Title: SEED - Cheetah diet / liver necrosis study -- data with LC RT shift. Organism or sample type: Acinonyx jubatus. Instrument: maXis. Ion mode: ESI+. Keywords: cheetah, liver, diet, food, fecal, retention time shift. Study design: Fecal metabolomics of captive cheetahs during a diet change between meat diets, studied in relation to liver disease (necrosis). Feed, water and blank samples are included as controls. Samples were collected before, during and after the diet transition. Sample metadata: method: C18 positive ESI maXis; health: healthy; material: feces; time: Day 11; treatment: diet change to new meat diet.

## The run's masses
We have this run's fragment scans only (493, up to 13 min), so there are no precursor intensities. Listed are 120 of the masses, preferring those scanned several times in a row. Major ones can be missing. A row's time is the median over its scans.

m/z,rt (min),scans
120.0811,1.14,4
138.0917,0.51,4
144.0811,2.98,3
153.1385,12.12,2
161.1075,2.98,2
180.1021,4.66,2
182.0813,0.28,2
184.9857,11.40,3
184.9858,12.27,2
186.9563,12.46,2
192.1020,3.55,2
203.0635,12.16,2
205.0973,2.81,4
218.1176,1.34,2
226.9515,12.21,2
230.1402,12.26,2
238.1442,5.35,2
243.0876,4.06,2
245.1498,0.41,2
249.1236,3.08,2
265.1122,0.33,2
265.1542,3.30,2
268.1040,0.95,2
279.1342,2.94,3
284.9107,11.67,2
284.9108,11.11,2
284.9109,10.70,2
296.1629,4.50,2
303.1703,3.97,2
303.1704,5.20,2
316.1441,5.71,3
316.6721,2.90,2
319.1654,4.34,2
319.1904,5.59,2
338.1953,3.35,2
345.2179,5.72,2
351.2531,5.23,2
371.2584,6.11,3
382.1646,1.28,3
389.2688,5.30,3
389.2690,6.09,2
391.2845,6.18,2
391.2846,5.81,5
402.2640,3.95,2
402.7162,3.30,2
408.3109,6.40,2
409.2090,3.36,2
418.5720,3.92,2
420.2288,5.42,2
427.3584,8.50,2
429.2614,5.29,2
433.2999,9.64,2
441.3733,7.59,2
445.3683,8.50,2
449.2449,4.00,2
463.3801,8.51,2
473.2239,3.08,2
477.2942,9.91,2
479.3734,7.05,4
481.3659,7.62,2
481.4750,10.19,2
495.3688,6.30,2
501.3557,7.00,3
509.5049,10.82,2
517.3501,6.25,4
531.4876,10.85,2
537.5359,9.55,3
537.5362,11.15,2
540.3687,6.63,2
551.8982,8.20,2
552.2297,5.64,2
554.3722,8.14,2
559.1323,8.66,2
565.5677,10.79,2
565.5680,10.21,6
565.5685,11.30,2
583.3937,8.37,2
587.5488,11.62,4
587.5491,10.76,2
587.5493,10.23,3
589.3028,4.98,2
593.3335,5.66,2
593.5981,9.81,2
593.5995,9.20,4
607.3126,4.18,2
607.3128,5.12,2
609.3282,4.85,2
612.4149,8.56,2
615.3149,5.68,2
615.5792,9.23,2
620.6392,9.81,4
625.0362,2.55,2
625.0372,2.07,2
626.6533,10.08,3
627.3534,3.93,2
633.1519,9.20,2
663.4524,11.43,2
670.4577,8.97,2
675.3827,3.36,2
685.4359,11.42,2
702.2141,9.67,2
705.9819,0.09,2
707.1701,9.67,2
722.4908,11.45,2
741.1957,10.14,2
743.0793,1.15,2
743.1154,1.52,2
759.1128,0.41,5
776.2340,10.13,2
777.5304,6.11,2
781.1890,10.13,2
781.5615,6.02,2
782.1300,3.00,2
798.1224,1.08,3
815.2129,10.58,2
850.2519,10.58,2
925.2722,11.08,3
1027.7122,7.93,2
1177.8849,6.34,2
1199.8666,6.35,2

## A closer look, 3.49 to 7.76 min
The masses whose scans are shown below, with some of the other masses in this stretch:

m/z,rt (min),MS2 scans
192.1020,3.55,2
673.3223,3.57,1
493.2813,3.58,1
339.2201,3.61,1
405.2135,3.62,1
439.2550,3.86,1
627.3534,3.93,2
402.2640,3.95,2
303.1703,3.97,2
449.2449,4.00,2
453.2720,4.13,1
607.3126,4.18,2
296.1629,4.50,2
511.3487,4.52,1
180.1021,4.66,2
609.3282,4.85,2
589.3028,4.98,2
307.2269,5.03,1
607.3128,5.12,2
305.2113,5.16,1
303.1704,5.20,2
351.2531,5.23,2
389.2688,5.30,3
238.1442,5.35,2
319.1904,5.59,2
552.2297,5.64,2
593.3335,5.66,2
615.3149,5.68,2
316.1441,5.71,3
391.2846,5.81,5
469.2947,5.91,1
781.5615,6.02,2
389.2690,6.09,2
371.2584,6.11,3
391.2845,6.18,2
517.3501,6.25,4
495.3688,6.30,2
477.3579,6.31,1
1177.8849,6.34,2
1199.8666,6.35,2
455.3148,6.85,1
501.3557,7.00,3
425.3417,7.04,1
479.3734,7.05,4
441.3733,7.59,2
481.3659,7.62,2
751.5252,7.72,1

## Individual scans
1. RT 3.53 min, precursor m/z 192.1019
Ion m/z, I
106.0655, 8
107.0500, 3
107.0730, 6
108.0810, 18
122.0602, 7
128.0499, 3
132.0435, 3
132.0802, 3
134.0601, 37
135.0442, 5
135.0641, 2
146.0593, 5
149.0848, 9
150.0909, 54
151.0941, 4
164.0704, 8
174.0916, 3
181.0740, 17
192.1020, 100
Fragment formulas: 150.0909 C9H12NO+, 134.0601 C8H8NO+. Ion formula C11H14NO2+; adduct and structure open. Estimated probability 1.00.

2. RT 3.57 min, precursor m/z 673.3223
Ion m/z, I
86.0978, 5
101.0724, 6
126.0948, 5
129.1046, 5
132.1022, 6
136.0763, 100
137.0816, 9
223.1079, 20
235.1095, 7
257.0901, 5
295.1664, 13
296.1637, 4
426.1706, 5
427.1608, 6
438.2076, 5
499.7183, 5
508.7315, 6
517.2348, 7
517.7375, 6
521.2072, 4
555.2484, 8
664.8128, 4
Small ions: 136.0763 C8H10NO+, 132.1022 C6H14NO2+. Possible markers: 136.0763 (tyrosine immonium).

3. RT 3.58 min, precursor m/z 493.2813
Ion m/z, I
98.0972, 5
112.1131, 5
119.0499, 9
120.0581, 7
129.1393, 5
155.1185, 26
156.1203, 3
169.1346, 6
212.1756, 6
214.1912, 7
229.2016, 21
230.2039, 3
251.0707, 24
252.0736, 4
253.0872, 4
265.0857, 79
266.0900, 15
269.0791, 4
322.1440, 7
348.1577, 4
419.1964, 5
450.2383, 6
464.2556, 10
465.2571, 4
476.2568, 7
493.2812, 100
Peaks explained: 464.2556 C27H34N3O4+, 265.0857 C17H13O3+, 251.0707 C16H11O3+, 155.1185 C8H15N2O+. [M+H]+ of C28H36N4O4; a weak lead is O=C1C2c3cc(ccc3OC2c2ccc(O)cc2)C2CC(O)=NCCCN1CCCCNCCCN2 or something close to it. Estimated probability 0.51.
Structure candidates for C28H36N4O4 [M+H]+, most likely first:
  O=C1C2c3cc(ccc3OC2c2ccc(O)cc2)C2CC(O)=NCCCN1CCCCNCCCN2: 0.35
  O=C1CC2NCCCNCCCCN(CCCN1)C(=O)C=Cc1ccc(O)c(c1)Oc1ccc2cc1: 0.12
  O=C1CC2NCCCNCCCCN(CCCN1)C(=O)C1c3c(cccc32)OC1c1ccc(O)cc1: 0.11
  O=C1CC2NCCCCNCCCN(CCCN1)C(=O)C1c3cc2ccc3OC1c1ccc(O)cc1: 0.06
  none of these: 0.36

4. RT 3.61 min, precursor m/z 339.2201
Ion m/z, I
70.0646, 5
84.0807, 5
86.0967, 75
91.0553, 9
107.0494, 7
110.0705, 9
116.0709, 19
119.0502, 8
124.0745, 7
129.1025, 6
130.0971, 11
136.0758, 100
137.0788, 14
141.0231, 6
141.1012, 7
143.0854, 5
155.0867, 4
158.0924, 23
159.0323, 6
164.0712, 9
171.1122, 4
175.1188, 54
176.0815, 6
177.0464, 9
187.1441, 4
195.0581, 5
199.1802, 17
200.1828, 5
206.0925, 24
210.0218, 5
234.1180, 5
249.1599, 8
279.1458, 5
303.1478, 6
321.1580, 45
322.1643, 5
Small ions: 136.0758 C8H10NO+, 129.1025 C6H13N2O+, 116.0709 C5H10NO2+, 107.0494 C7H7O+, 86.0967 C5H12N+. Possible markers: 136.0758 (tyrosine immonium), 86.0967 (leucine or isoleucine immonium).

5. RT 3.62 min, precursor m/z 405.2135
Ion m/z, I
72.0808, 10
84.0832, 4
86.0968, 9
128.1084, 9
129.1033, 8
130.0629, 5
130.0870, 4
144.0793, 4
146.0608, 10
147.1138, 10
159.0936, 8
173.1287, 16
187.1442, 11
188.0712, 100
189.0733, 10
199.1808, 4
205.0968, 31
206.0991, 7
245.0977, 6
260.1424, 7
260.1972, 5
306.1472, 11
Assigned ions: 205.0968 C11H13N2O2+, 188.0712 C11H10NO2+. [M+H]+ of C20H28N4O5; probably CC(C)C(N)C(=O)NC(C(=O)NC(Cc1c[nH]c2ccccc12)C(=O)O)C(C)O or a near isomer. Estimated probability 0.71. Likely class: Polypeptides.

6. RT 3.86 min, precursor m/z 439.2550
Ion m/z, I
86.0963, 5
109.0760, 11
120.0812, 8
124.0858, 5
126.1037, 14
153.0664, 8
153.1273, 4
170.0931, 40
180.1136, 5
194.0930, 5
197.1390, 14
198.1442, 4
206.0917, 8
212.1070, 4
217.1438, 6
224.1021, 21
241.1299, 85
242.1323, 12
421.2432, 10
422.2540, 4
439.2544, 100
Fragments: 241.1299 C10H17N4O3+, 170.0931 C7H12N3O2+, 153.0664 C7H9N2O2+, 126.1037 C6H12N3+, 120.0812 C8H10N+, 109.0760 C6H9N2+. C21H35N4O6+; most likely C21H34N4O6 as [M+H]+. No structure assigned. Estimated probability 0.92.

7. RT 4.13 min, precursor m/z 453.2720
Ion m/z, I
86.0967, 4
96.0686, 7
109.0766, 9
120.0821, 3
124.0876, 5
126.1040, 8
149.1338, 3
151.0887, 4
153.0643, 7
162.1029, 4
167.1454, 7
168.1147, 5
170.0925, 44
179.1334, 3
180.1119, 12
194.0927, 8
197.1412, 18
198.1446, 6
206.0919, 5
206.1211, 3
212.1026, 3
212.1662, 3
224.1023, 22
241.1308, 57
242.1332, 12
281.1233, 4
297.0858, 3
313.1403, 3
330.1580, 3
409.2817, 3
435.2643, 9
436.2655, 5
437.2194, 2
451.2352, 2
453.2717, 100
Fragments: 241.1308 C10H17N4O3+, 170.0925 C7H12N3O2+, 109.0766 C6H9N2+. C22H37N4O6+; most likely C22H36N4O6 as [M+H]+. No structure assigned. Estimated probability 0.97. Likely class: Peptidomimetics.
Structure candidates for C22H36N4O6 [M+H]+, most likely first:
  Cn1cncc1CC(NC(=O)CCNC(=O)CCCCCCCCCCC(=O)O)C(=O)O (in silico): 0.22
  none of these: 0.78

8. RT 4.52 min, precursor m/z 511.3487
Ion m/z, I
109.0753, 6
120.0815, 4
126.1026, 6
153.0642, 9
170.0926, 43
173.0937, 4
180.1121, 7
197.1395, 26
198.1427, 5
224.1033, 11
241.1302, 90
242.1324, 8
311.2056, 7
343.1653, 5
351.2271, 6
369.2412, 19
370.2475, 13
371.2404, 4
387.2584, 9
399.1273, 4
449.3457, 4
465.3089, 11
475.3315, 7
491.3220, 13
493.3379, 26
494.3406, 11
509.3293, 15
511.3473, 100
Neutral losses: H2O to 493.3379. Assigned product ions: 493.3379 C26H45N4O5+, 465.3089 C24H41N4O5+, 241.1302 C10H17N4O3+, 224.1033 C10H14N3O3+, 197.1395 C9H17N4O+, 170.0926 C7H12N3O2+. Best ion formula, uncertain: C26H47N4O6+. Estimated probability 0.52.

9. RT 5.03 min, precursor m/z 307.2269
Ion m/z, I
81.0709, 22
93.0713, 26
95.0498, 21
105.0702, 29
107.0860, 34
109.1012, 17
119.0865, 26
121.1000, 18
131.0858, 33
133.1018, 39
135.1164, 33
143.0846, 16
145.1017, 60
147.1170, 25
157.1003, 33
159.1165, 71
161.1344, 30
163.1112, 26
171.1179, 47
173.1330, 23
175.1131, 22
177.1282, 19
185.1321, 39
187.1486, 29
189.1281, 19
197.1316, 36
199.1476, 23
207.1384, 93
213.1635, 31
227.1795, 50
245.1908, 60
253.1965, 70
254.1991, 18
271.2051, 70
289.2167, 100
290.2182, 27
Assigned ions: 289.2167 C19H29O2+, 207.1384 C13H19O2+, 159.1165 C12H15+. Ion formula C19H31O3+; adduct and structure open. Estimated probability 1.00. Likely class: Steroids and steroid derivatives.
Structure candidates for C19H30O3 [M+H]+, most likely first:
  3,17-Dihydroxyandrostan-11-one #, CC12CC(=O)C3C(CCC4CC(O)CCC43C)C1CCC2O: 0.15
  none of these: 0.85

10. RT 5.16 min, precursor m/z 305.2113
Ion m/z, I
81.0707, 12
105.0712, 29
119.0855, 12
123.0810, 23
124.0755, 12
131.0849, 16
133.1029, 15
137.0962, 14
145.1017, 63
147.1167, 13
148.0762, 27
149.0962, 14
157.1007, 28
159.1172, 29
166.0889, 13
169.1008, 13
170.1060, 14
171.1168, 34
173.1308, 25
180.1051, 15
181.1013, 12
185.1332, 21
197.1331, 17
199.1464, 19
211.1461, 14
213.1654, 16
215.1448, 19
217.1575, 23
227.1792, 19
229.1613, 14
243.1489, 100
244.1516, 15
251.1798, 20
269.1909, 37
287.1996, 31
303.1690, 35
Neutral losses: 2 H2O to 269.1909, 3 H2O to 251.1798. Fragments: 269.1909 C19H25O+, 171.1168 C13H15+, 159.1172 C12H15+, 145.1017 C11H13+. C19H29O3+; most likely C19H28O3 as [M+H]+. No structure assigned.

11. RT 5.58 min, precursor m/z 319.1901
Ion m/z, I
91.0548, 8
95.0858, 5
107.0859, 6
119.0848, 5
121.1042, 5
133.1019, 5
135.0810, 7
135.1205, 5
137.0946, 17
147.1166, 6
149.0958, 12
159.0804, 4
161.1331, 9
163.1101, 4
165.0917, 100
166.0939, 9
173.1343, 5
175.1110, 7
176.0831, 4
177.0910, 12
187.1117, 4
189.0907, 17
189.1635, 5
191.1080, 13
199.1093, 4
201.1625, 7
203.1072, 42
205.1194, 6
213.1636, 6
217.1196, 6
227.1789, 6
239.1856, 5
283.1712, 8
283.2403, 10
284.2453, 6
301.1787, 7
Fragments: 203.1072 C13H15O2+, 189.0907 C12H13O2+, 177.0910 C11H13O2+, 165.0917 C10H13O2+, 161.1331 C12H17+, 149.0958 C10H13O+. C19H27O4+; most likely C19H26O4 as [M+H]+. No structure assigned. Estimated probability 0.92.

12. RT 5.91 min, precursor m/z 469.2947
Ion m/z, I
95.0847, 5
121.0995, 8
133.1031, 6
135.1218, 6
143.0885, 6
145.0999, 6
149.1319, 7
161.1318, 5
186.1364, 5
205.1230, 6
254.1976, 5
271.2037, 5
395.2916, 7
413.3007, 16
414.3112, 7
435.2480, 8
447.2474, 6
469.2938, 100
Best ion formula, uncertain: C27H42NaO5+. A better scan would help confirm this.

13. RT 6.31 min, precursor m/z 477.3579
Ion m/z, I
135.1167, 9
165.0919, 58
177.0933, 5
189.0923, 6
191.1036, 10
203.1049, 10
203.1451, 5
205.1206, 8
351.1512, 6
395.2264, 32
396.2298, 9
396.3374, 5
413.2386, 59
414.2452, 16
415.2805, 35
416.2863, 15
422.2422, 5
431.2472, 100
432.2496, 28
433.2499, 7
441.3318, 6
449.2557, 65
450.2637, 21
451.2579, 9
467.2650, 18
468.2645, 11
Best ion formula, uncertain: C29H49O5+. This ion alone may not settle the call. Some main peaks are unassigned, so the spectrum may be mixed.

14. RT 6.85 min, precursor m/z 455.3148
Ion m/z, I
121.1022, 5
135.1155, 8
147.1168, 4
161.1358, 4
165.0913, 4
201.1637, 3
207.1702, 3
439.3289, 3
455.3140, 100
Ion formula C27H44NaO4+; adduct and structure open. This ion alone may not settle the call. Estimated probability 0.93.

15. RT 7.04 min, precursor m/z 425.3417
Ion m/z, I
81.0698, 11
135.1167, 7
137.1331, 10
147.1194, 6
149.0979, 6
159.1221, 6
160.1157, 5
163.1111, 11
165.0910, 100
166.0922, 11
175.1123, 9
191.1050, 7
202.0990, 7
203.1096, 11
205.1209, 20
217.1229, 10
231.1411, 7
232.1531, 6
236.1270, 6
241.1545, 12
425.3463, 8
Ion formula C29H45O2+; adduct and structure open. This ion alone may not settle the call. Estimated probability 0.92.

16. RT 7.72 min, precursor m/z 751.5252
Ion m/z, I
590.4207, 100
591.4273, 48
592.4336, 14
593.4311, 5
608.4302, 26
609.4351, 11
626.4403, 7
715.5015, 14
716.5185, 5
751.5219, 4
Candidate ion formulas, none certain: C38H76N2O10P+, score 0.15.

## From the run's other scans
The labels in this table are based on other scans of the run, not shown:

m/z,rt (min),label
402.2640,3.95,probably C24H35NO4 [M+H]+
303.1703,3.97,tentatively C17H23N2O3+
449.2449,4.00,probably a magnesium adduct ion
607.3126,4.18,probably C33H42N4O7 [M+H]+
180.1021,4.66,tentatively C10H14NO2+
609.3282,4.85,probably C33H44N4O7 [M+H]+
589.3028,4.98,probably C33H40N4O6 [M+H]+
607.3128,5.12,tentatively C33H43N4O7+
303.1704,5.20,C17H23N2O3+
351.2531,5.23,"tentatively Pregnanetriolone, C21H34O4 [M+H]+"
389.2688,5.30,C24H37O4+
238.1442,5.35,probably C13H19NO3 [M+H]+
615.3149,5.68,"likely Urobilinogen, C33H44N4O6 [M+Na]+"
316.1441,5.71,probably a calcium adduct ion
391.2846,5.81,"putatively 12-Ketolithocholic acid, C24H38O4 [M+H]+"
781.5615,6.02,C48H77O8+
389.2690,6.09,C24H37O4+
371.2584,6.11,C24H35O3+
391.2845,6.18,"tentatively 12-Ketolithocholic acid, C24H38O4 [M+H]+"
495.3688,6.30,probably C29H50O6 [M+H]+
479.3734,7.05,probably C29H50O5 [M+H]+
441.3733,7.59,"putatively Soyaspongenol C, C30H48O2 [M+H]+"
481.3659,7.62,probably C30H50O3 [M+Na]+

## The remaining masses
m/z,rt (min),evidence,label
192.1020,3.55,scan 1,C11H14NO2+
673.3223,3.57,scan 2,not assigned
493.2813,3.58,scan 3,"tentatively O=C1C2c3cc(ccc3OC2c2ccc(O)cc2)C2CC(O)=NCCCN1CCCCNCCCN2 or an isomer, C28H36N4O4 [M+H]+"
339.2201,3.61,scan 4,not assigned
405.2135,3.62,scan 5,"likely CC(C)C(N)C(=O)NC(C(=O)NC(Cc1c[nH]c2ccccc12)C(=O)O)C(C)O or an isomer, C20H28N4O5 [M+H]+"
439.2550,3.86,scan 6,probably C21H34N4O6 [M+H]+
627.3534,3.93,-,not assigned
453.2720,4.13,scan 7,probably C22H36N4O6 [M+H]+
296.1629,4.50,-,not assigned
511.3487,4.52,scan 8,tentatively C26H47N4O6+
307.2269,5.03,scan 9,C19H31O3+
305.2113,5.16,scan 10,probably C19H28O3 [M+H]+
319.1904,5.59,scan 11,probably C19H26O4 [M+H]+
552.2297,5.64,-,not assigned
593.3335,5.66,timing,probably [M+H]+ of the molecule that gives 615.3149 (likely Urobilinogen)
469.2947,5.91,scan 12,tentatively C27H42NaO5+
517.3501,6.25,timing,probably [M+Na]+ of the molecule that gives 495.3688 (C29H50O6)
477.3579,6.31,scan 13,tentatively C29H49O5+ (the spectrum may be mixed)
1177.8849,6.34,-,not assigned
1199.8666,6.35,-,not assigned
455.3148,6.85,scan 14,probably C27H44NaO4+
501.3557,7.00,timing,probably [M+Na]+ of the molecule that gives 479.3734 (C29H50O5)
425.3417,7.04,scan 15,probably C29H45O2+
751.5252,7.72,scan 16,not assigned

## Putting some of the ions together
- At 5.68 min, 2 masses probably come from one molecule, likely Urobilinogen (C33H44N4O6): 615.3149 [M+Na]+ and 593.3335 [M+H]+.
- At 6.30 min, 2 masses probably come from one molecule, C29H50O6: 495.3688 [M+H]+ and 517.3501 [M+Na]+.
- At 7.05 min, 2 masses probably come from one molecule, C29H50O5: 479.3734 [M+H]+ and 501.3557 [M+Na]+.